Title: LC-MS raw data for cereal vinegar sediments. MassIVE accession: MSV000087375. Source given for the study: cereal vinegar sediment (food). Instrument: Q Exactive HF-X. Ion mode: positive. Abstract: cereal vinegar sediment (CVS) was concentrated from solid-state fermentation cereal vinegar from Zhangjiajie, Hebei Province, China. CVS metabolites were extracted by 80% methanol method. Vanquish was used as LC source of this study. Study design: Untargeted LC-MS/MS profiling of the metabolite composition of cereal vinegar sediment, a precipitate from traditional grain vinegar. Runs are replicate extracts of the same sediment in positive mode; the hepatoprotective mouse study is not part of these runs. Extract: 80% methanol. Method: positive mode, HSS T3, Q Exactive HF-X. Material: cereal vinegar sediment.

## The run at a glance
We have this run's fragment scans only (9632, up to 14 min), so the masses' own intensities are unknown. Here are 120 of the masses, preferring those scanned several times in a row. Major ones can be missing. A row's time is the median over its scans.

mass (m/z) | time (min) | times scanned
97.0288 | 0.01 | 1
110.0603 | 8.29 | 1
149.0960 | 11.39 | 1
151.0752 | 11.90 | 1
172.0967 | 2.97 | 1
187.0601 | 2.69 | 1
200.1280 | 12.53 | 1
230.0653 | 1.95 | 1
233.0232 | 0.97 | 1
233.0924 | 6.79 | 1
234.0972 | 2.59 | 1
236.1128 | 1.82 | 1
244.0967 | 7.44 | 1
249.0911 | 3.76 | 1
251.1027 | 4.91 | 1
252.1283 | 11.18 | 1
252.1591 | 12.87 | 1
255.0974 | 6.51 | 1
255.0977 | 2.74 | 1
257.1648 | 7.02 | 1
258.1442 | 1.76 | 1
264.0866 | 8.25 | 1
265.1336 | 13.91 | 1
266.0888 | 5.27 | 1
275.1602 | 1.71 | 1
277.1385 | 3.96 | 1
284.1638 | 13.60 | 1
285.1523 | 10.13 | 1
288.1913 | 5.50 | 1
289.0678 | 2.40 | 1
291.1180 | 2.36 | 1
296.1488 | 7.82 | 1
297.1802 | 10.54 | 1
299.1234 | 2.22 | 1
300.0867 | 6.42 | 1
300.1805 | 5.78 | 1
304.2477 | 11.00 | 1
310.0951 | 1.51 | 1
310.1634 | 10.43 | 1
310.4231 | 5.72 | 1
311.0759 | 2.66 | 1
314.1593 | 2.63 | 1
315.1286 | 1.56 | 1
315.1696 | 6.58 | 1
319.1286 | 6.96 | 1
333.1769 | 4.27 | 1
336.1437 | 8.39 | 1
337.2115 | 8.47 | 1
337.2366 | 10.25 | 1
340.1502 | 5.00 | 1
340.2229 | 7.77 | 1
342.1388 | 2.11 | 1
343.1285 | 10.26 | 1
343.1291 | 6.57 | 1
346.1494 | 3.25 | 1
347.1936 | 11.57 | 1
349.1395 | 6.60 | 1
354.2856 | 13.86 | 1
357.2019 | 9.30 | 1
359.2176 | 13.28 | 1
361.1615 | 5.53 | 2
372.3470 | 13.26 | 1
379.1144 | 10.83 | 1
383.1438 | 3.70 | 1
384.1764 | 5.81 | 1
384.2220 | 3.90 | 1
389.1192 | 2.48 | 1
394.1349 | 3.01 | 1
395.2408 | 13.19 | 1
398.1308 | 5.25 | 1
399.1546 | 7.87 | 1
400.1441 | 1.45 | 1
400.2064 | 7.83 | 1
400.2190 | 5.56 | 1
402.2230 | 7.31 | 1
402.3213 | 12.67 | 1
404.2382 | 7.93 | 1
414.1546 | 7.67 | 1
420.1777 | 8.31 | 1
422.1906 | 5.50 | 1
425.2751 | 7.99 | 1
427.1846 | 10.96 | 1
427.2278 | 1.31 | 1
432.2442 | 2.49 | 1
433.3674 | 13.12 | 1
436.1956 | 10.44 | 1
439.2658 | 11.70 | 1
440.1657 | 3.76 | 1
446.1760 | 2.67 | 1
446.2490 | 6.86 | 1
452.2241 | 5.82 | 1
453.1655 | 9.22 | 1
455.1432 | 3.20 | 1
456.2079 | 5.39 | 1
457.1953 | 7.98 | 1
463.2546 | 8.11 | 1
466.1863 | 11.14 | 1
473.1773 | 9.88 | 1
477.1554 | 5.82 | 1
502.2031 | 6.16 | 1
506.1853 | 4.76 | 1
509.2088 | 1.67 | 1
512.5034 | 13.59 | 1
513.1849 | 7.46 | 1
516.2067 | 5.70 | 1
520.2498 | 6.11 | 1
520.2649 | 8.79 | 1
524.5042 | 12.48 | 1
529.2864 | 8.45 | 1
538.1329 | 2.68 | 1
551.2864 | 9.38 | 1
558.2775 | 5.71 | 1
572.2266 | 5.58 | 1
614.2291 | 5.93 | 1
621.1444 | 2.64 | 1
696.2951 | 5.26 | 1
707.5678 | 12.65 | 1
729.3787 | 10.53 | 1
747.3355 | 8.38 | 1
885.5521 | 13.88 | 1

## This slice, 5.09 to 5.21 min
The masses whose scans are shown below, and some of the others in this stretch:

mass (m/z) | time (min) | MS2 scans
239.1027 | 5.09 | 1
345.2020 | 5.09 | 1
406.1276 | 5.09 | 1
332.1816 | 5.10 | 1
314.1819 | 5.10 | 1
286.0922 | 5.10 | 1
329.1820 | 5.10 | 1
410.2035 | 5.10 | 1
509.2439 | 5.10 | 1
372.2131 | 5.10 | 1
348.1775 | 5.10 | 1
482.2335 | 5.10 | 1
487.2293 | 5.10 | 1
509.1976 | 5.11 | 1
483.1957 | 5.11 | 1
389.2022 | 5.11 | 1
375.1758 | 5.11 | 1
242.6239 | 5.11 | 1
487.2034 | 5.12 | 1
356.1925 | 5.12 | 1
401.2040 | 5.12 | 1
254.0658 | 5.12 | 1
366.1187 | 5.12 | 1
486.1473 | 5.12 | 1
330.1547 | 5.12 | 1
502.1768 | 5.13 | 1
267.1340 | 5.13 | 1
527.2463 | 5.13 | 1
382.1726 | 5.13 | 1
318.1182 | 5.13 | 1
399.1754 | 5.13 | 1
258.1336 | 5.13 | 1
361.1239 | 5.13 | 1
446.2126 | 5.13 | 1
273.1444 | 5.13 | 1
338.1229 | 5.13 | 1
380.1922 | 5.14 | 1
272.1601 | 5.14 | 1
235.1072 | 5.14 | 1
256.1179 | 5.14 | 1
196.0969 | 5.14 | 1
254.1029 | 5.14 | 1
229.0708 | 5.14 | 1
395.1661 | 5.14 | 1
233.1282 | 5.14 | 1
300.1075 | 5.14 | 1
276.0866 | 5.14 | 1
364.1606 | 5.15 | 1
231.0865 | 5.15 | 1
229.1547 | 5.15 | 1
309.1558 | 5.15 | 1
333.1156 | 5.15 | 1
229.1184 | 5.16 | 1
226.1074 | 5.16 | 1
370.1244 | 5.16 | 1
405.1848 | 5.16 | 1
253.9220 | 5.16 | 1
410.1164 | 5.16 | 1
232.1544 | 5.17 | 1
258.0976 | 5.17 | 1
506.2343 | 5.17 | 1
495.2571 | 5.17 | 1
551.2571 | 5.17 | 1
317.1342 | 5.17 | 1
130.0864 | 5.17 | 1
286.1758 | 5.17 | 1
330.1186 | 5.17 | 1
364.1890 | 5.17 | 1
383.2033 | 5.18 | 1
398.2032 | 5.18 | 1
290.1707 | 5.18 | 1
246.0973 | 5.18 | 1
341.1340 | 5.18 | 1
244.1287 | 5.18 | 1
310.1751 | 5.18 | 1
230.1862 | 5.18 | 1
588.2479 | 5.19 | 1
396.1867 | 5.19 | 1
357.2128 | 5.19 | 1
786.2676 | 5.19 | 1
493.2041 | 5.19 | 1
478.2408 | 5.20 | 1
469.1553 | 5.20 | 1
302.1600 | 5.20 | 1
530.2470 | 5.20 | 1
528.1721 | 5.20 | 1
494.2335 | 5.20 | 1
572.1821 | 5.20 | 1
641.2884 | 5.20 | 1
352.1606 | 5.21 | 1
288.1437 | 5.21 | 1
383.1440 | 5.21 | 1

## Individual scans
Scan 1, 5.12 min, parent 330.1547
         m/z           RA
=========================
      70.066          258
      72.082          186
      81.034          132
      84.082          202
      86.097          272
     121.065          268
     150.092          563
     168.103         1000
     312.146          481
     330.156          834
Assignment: The ion is C15H24NO7+. Estimated probability 1.00.
Peak assignments: m/z 70.066 C4H8N+ | m/z 72.082 C4H10N+ | m/z 81.034 C5H5O+ | m/z 84.082 C5H10N+ | m/z 86.097 C5H12N+ | m/z 121.065 C8H9O+ | m/z 150.092 C9H12NO+ | m/z 168.103 C9H14NO2+ | m/z 312.146 C15H22NO6+ | m/z 330.156 precursor

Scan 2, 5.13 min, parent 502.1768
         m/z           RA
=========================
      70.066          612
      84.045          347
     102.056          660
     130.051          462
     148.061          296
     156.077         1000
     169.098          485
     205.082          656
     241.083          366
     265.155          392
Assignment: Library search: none. No confident formula. Small ions: 169.098 C8H13N2O2+, 156.077 C6H10N3O2+, 130.051 C5H8NO3+, 102.056 C4H8NO2+, 84.045 C4H6NO+, 70.066 C4H8N+. Possible markers: 84.045 (glutamate or glutamine fragment), 70.066 (proline immonium).

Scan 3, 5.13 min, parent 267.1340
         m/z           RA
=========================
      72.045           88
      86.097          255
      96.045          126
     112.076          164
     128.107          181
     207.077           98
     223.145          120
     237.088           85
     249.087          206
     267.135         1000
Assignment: Ion formula probably C13H19N2O4+. Estimated probability 0.89.
Peak assignments: m/z 72.045 C3H6NO+ | m/z 86.097 C5H12N+ | m/z 96.045 C5H6NO+ | m/z 112.076 C6H10NO+ | m/z 128.107 C7H14NO+ | m/z 207.077 C10H11N2O3+ | m/z 223.145 C12H19N2O2+ | m/z 237.088 C11H13N2O4+ | m/z 267.135 precursor

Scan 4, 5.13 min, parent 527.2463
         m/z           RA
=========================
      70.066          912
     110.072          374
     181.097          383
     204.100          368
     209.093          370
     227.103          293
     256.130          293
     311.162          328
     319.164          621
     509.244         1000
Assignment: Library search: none. No confident formula. Small ions: 110.072 C5H8N3+. Possible markers: 110.072 (histidine immonium).

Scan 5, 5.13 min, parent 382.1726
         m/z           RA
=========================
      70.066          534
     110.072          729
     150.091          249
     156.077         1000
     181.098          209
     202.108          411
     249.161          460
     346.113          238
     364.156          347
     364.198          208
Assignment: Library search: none. No confident formula. Small ions: 156.077 C6H10N3O2+, 110.072 C5H8N3+, 70.066 C4H8N+. Possible markers: 110.072 (histidine immonium), 70.066 (proline immonium).

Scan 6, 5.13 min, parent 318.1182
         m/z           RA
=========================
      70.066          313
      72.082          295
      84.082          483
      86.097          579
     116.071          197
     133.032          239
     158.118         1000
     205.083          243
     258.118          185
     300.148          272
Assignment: Ion formula probably C13H20NO8+. Estimated probability 0.57.
Peak assignments: m/z 70.066 C4H8N+ | m/z 72.082 C4H10N+ | m/z 84.082 C5H10N+ | m/z 86.097 C5H12N+ | m/z 116.071 C5H10NO2+ | m/z 158.118 C8H16NO2+

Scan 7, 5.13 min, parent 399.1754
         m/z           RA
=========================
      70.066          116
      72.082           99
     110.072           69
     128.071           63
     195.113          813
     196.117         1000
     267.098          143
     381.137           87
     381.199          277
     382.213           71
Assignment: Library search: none. No confident formula. Small ions: 128.071 C6H10NO2+, 110.072 C5H8N3+, 72.082 C4H10N+, 70.066 C4H8N+.

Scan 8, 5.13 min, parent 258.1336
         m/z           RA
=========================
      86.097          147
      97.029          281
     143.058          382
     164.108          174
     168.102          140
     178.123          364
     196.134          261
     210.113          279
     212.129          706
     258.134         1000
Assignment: The ion is C12H20NO5+. Estimated probability 1.00.
Peak assignments: m/z 86.097 C5H12N+ | m/z 97.029 C5H5O2+ | m/z 164.108 C10H14NO+ | m/z 168.102 C9H14NO2+ | m/z 178.123 C11H16NO+ | m/z 196.134 C11H18NO2+ | m/z 210.113 C11H16NO3+ | m/z 212.129 C11H18NO3+ | m/z 258.134 precursor

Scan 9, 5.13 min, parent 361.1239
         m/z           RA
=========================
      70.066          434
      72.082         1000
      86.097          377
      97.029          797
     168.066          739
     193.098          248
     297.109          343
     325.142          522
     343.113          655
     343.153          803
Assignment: The ion is C14H21N2O9+. Estimated probability 0.97.
Peak assignments: m/z 70.066 C4H8N+ | m/z 72.082 C4H10N+ | m/z 86.097 C5H12N+ | m/z 97.029 C5H5O2+ | m/z 168.066 C8H10NO3+ | m/z 193.098 C10H13N2O2+ | m/z 297.109 C13H17N2O6+

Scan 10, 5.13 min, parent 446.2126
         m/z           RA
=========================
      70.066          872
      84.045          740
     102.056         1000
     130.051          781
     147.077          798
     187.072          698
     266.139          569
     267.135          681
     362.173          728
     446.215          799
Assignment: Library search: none. No confident formula. Small ions: 147.077 C5H11N2O3+, 130.051 C5H8NO3+, 102.056 C4H8NO2+, 84.045 C4H6NO+, 70.066 C4H8N+. Possible markers: 84.045 (glutamate or glutamine fragment), 70.066 (proline immonium).

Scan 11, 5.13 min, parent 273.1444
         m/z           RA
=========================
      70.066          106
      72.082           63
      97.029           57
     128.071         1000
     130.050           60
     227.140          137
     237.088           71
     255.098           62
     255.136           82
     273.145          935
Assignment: Likely formula C12H20N2O5 ([M+H]+, ion C12H21N2O5+). Estimated probability 0.84.
Peak assignments: m/z 70.066 C4H8N+ | m/z 72.082 C4H10N+ | m/z 97.029 C5H5O2+ | m/z 128.071 C6H10NO2+ | m/z 130.050 C5H8NO3+ | m/z 227.140 C11H19N2O3+ | m/z 255.136 C12H19N2O4+ | m/z 273.145 precursor

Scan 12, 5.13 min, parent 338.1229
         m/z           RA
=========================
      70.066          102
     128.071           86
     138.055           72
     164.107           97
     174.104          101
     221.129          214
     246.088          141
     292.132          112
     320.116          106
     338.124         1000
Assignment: Ion formula probably C16H20NO7+. This ion alone may not settle the call. Estimated probability 0.75.
Peak assignments: m/z 70.066 C4H8N+ | m/z 128.071 C6H10NO2+ | m/z 138.055 C7H8NO2+ | m/z 164.107 C10H14NO+ | m/z 174.104 C12H14O+• | m/z 338.124 precursor

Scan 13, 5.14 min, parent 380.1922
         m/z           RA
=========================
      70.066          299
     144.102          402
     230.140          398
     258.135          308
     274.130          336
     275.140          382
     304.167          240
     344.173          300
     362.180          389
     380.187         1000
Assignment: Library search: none. No confident formula. Neutral losses: 2 H2O to 344.173. Small ions: 144.102 C7H14NO2+, 70.066 C4H8N+. Possible markers: 70.066 (proline immonium).

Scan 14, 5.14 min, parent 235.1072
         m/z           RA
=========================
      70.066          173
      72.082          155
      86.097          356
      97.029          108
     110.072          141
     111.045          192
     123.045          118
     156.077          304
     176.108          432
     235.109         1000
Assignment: The ion is C12H15N2O3+. Estimated probability 0.96.
Peak assignments: m/z 70.066 C4H8N+ | m/z 72.082 C4H10N+ | m/z 97.029 C5H5O2+ | m/z 111.045 C6H7O2+ | m/z 123.045 C7H7O2+ | m/z 176.108 C11H14NO+ | m/z 235.109 precursor

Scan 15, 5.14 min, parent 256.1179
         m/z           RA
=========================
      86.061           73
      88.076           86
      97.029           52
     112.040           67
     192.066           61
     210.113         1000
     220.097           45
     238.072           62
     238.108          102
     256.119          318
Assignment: The ion is C12H18NO5+. Estimated probability 1.00. Class: Carboxylic acids and derivatives.
Peak assignments: m/z 86.061 C4H8NO+ | m/z 88.076 C4H10NO+ | m/z 97.029 C5H5O2+ | m/z 112.040 C5H6NO2+ | m/z 192.066 C10H10NO3+ | m/z 210.113 C11H16NO3+ | m/z 220.097 C12H14NO3+ | m/z 238.108 C12H16NO4+ | m/z 256.119 precursor

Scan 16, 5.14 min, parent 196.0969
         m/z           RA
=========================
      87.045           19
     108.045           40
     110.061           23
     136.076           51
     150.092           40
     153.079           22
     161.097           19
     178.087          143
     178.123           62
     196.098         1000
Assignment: Likely formula C10H13NO3 ([M+H]+, ion C10H14NO3+). Estimated probability 0.83.
Peak assignments: m/z 87.045 C4H7O2+ | m/z 108.045 C6H6NO+ | m/z 110.061 C6H8NO+ | m/z 136.076 C8H10NO+ | m/z 150.092 C9H12NO+ | m/z 153.079 C8H11NO2+• | m/z 178.087 C10H12NO2+ | m/z 196.098 precursor

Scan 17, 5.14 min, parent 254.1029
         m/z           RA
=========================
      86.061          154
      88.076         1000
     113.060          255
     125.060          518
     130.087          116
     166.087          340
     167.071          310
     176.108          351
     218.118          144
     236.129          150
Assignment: Likely formula C12H15NO5 ([M+H]+, ion C12H16NO5+). Estimated probability 0.93.
Peak assignments: m/z 86.061 C4H8NO+ | m/z 88.076 C4H10NO+ | m/z 113.060 C6H9O2+ | m/z 125.060 C7H9O2+ | m/z 130.087 C6H12NO2+ | m/z 166.087 C9H12NO2+ | m/z 167.071 C9H11O3+ | m/z 176.108 C11H14NO+

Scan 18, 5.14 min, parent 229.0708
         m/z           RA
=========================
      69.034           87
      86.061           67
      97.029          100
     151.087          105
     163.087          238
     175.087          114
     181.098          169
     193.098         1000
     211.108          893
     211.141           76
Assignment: Likely formula C10H13ClN2O2 ([M+H]+, ion C10H14ClN2O2+). Estimated probability 0.79.
Peak assignments: m/z 69.034 C4H5O+ | m/z 86.061 C4H8NO+ | m/z 97.029 C5H5O2+ | m/z 151.087 C8H11N2O+ | m/z 163.087 C9H11N2O+ | m/z 175.087 C10H11N2O+ | m/z 181.098 C9H13N2O2+ | m/z 193.098 C10H13N2O2+

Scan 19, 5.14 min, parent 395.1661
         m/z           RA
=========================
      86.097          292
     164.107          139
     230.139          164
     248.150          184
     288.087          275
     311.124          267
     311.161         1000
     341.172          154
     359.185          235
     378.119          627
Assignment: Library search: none. No confident formula. Small ions: 164.107 C10H14NO+, 86.097 C5H12N+. Possible markers: 86.097 (leucine or isoleucine immonium).

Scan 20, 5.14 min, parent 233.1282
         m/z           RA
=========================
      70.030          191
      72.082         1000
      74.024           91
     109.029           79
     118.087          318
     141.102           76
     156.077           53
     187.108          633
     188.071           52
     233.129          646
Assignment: Ion formula probably C13H17N2O2+. This spectrum alone may not be enough to confirm it. Estimated probability 0.61.
Peak assignments: m/z 70.030 C3H4NO+ | m/z 72.082 C4H10N+ | m/z 74.024 C2H4NO2+ | m/z 109.029 C6H5O2+ | m/z 118.087 C5H12NO2+ | m/z 141.102 C7H13N2O+ | m/z 188.071 C11H10NO2+ | m/z 233.129 precursor

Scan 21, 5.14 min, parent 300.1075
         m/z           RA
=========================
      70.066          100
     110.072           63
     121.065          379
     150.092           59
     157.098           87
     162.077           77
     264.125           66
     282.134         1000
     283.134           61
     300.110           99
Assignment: The ion is C13H18NO7+. This ion alone may not settle the call. Some main peaks are unassigned, so the spectrum may be mixed.

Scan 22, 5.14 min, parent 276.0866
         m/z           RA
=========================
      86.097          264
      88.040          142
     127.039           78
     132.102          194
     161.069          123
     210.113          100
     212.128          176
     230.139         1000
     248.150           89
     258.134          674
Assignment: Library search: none. No confident formula. Small ions: 132.102 C6H14NO2+, 127.039 C6H7O3+, 88.040 C3H6NO2+, 86.097 C5H12N+. Possible markers: 86.097 (leucine or isoleucine immonium).

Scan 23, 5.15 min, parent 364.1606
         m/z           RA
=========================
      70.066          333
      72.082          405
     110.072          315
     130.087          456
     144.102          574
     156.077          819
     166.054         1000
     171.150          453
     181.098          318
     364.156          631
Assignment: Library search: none. Tentative formulas, best first: C16H22N5O5+, score 0.39. Small ions: 171.150 C9H19N2O+, 156.077 C6H10N3O2+, 144.102 C7H14NO2+, 130.087 C6H12NO2+, 110.072 C5H8N3+, 72.082 C4H10N+, 70.066 C4H8N+. Possible markers: 110.072 (histidine immonium), 70.066 (proline immonium).

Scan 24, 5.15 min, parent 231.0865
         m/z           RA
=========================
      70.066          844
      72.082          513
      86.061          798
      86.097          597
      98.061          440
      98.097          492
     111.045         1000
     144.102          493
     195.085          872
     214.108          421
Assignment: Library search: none. No confident formula. Small ions: 111.045 C6H7O2+, 98.061 C5H8NO+, 86.061 C4H8NO+, 72.082 C4H10N+, 70.066 C4H8N+. Possible markers: 70.066 (proline immonium).

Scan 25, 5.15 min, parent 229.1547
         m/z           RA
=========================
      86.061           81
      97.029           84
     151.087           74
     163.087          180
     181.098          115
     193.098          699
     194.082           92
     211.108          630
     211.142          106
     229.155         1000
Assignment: Ion formula probably C11H21N2O3+.

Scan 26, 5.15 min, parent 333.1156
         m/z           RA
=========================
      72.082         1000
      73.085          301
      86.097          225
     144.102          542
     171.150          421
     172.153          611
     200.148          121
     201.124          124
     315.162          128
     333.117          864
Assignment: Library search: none. No confident formula. Small ions: 144.102 C7H14NO2+, 86.097 C5H12N+, 72.082 C4H10N+. Possible markers: 86.097 (leucine or isoleucine immonium).

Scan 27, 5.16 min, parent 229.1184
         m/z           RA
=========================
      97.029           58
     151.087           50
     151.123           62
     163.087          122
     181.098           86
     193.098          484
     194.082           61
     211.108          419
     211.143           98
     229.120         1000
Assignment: Likely formula C10H16N2O4 ([M+H]+, ion C10H17N2O4+). Estimated probability 0.93.
Peak assignments: m/z 97.029 C5H5O2+ | m/z 151.087 C8H11N2O+ | m/z 151.123 C9H15N2+ | m/z 163.087 C9H11N2O+ | m/z 181.098 C9H13N2O2+ | m/z 193.098 C10H13N2O2+ | m/z 194.082 C10H12NO3+ | m/z 211.108 C10H15N2O3+ | m/z 229.120 precursor

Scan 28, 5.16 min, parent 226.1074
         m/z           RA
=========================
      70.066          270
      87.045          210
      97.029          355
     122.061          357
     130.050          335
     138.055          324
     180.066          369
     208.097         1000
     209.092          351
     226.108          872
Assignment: The ion is C11H16NO4+. Estimated probability 1.00.
Peak assignments: m/z 70.066 C4H8N+ | m/z 87.045 C4H7O2+ | m/z 97.029 C5H5O2+ | m/z 122.061 C7H8NO+ | m/z 130.050 C5H8NO3+ | m/z 138.055 C7H8NO2+ | m/z 180.066 C9H10NO3+ | m/z 208.097 C11H14NO3+ | m/z 226.108 precursor

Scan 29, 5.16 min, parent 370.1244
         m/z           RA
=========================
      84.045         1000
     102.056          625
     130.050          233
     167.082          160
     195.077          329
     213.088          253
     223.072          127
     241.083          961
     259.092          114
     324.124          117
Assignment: The ion is C15H20N3O8+. Estimated probability 0.97.
Peak assignments: m/z 84.045 C4H6NO+ | m/z 102.056 C4H8NO2+ | m/z 130.050 C5H8NO3+ | m/z 167.082 C8H11N2O2+ | m/z 195.077 C9H11N2O3+ | m/z 213.088 C9H13N2O4+ | m/z 223.072 C10H11N2O4+ | m/z 241.083 C10H13N2O5+

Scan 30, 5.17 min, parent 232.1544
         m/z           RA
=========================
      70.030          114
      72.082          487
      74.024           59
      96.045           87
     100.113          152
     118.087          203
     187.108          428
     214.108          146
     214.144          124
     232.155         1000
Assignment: The ion is C11H22NO4+. Estimated probability 0.99.
Peak assignments: m/z 70.030 C3H4NO+ | m/z 72.082 C4H10N+ | m/z 74.024 C2H4NO2+ | m/z 96.045 C5H6NO+ | m/z 100.113 C6H14N+ | m/z 118.087 C5H12NO2+ | m/z 214.144 C11H20NO3+ | m/z 232.155 precursor

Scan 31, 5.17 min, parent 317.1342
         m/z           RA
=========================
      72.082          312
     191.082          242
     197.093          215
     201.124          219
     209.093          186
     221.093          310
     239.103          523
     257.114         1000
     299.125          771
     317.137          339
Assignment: Likely formula C13H20N2O7 ([M+H]+, ion C13H21N2O7+). Estimated probability 0.97.
Peak assignments: m/z 72.082 C4H10N+ | m/z 191.082 C10H11N2O2+ | m/z 197.093 C9H13N2O3+ | m/z 201.124 C9H17N2O3+ | m/z 209.093 C10H13N2O3+ | m/z 221.093 C11H13N2O3+ | m/z 239.103 C11H15N2O4+ | m/z 257.114 C11H17N2O5+ | m/z 299.125 C13H19N2O6+ | m/z 317.137 precursor

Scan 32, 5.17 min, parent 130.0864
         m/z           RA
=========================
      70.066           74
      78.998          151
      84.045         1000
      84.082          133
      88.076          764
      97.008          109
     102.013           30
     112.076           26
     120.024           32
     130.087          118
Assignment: The ion is C6H12NO2+. Estimated probability 1.00.
Peak assignments: m/z 70.066 C4H8N+ | m/z 84.045 C4H6NO+ | m/z 84.082 C5H10N+ | m/z 88.076 C4H10NO+ | m/z 130.087 precursor

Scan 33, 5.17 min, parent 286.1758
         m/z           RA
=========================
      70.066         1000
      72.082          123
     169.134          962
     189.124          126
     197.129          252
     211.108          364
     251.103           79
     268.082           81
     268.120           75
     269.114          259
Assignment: Tentatively Pro-Val-Ala, CC(NC(=O)C(NC(=O)C1CCCN1)C(C)C)C(=O)O or a related isomer (C13H23N3O4, [M+H]+). Estimated probability 0.50.
Ranked candidates for C13H23N3O4 [M+H]+: Pro-Val-Ala, CC(NC(=O)C(NC(=O)C1CCCN1)C(C)C)C(=O)O, p=0.16 | other, p=0.84
Peak assignments: m/z 70.066 C4H8N+ | m/z 72.082 C4H10N+ | m/z 169.134 C9H17N2O+ | m/z 189.124 C8H17N2O3+ | m/z 197.129 C10H17N2O2+ | m/z 211.108 C10H15N2O3+

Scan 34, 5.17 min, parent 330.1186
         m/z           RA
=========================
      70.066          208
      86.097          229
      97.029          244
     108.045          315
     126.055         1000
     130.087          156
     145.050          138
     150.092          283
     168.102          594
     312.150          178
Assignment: Likely formula C14H19NO8 ([M+H]+, ion C14H20NO8+). Estimated probability 0.93.
Peak assignments: m/z 70.066 C4H8N+ | m/z 86.097 C5H12N+ | m/z 97.029 C5H5O2+ | m/z 108.045 C6H6NO+ | m/z 126.055 C6H8NO2+ | m/z 130.087 C6H12NO2+ | m/z 145.050 C6H9O4+ | m/z 150.092 C9H12NO+ | m/z 168.102 C9H14NO2+

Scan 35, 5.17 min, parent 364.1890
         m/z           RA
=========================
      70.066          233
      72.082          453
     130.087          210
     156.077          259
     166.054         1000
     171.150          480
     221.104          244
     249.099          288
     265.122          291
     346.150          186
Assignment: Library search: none. No confident formula. Small ions: 171.150 C9H19N2O+, 156.077 C6H10N3O2+, 130.087 C6H12NO2+, 72.082 C4H10N+, 70.066 C4H8N+. Possible markers: 70.066 (proline immonium).

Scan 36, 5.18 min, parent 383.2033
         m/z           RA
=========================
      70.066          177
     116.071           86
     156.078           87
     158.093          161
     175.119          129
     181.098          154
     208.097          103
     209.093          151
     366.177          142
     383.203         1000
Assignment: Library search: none. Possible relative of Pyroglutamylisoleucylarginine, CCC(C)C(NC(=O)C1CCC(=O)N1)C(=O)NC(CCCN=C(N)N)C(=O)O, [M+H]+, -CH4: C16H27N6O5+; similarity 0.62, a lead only. Tentative formulas, best first: C16H27N6O5+, score 0.59. If right, neutral C16H26N6O5, [M+H]+. Assuming C16H27N6O5+: fragments: 209.093 C10H13N2O3+, 181.098 C9H13N2O2+, 175.119 C6H15N4O2+, 158.093 C6H12N3O2+, 156.078 C6H10N3O2+, 116.071 C5H10NO2+, 70.066 C4H8N+.

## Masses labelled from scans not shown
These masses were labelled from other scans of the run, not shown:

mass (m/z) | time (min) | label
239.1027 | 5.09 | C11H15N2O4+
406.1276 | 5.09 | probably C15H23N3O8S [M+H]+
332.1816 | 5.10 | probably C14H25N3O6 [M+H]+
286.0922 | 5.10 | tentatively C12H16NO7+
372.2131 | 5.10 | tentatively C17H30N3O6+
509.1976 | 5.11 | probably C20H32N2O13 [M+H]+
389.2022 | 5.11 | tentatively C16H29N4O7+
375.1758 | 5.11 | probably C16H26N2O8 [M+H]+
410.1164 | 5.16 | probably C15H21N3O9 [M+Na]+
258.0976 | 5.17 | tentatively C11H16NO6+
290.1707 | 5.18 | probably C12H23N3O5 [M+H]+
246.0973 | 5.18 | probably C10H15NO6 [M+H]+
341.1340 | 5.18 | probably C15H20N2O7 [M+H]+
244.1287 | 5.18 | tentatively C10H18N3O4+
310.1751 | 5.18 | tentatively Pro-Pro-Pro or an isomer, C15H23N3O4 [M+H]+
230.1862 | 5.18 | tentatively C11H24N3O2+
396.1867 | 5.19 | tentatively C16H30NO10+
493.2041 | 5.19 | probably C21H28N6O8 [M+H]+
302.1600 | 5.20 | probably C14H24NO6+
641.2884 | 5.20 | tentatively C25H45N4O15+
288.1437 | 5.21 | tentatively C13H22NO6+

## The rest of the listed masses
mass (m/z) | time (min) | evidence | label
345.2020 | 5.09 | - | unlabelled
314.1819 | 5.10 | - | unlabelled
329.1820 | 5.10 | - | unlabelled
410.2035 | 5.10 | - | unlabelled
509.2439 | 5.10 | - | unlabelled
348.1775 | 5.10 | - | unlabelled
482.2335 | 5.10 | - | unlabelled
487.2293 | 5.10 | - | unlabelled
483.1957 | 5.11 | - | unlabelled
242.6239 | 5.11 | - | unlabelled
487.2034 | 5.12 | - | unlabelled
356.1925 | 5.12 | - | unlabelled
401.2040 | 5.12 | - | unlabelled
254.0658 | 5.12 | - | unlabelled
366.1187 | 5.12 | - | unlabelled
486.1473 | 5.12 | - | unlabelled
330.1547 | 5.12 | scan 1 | C15H24NO7+
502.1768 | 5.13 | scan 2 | unlabelled
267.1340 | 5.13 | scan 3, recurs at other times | tentatively C13H19N2O4+ (perhaps background, or a peak's tail)
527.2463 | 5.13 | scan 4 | unlabelled
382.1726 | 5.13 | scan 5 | unlabelled
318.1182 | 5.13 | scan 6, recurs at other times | tentatively C13H20NO8+ (perhaps background, or a peak's tail)
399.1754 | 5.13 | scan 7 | unlabelled
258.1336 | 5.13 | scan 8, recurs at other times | C12H20NO5+ (perhaps background, or a peak's tail)
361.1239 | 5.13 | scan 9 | C14H21N2O9+
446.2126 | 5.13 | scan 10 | unlabelled
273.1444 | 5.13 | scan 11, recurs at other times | probably C12H20N2O5 [M+H]+ (perhaps background, or a peak's tail)
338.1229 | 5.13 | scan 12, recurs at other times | tentatively C16H20NO7+ (perhaps background, or a peak's tail)
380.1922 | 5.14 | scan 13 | unlabelled
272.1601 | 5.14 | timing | probably [M+H-H2O]+ of the molecule that gives 290.1707 (C12H23N3O5)
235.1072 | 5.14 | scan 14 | C12H15N2O3+
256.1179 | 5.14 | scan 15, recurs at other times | C12H18NO5+ (perhaps background, or a peak's tail)
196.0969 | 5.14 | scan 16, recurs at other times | probably C10H13NO3 [M+H]+ (perhaps background, or a peak's tail)
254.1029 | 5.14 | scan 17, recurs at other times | probably C12H15NO5 [M+H]+ (perhaps background, or a peak's tail)
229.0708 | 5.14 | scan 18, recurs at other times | probably C10H13ClN2O2 [M+H]+ (perhaps background, or a peak's tail)
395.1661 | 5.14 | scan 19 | unlabelled
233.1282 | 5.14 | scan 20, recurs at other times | tentatively C13H17N2O2+ (perhaps background, or a peak's tail)
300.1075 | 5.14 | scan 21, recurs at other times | probably C13H18NO7+ (the spectrum may be mixed) (perhaps background, or a peak's tail)
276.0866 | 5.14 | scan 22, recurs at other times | unlabelled (perhaps background, or a peak's tail)
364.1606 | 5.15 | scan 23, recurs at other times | unlabelled (perhaps background, or a peak's tail)
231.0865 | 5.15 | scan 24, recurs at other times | unlabelled (perhaps background, or a peak's tail)
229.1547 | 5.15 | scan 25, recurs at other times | tentatively C11H21N2O3+ (perhaps background, or a peak's tail)
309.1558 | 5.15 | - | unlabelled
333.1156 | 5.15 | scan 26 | unlabelled
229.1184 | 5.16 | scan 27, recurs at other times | probably C10H16N2O4 [M+H]+ (perhaps background, or a peak's tail)
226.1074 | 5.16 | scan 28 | C11H16NO4+
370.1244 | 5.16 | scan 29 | C15H20N3O8+
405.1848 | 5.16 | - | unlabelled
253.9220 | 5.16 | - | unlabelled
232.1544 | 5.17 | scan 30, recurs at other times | C11H22NO4+ (perhaps background, or a peak's tail)
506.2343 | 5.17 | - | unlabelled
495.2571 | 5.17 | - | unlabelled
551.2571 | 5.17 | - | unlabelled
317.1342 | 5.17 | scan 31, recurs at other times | probably C13H20N2O7 [M+H]+ (perhaps background, or a peak's tail)
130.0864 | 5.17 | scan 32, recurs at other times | C6H12NO2+ (perhaps background, or a peak's tail)
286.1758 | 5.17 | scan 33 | tentatively Pro-Val-Ala or an isomer, C13H23N3O4 [M+H]+
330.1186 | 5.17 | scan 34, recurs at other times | probably C14H19NO8 [M+H]+ (perhaps background, or a peak's tail)
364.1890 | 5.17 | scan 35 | unlabelled
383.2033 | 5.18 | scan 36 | unlabelled
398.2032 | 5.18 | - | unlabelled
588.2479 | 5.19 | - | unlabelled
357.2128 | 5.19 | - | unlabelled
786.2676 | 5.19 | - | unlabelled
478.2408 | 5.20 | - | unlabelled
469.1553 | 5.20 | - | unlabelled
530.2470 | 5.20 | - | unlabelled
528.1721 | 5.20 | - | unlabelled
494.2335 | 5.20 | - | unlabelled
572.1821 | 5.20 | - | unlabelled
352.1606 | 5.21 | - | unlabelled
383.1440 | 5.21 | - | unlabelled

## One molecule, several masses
- At 5.18 min, 2 masses probably come from one molecule, C12H23N3O5: 290.1707 [M+H]+ and 272.1601 [M+H-H2O]+.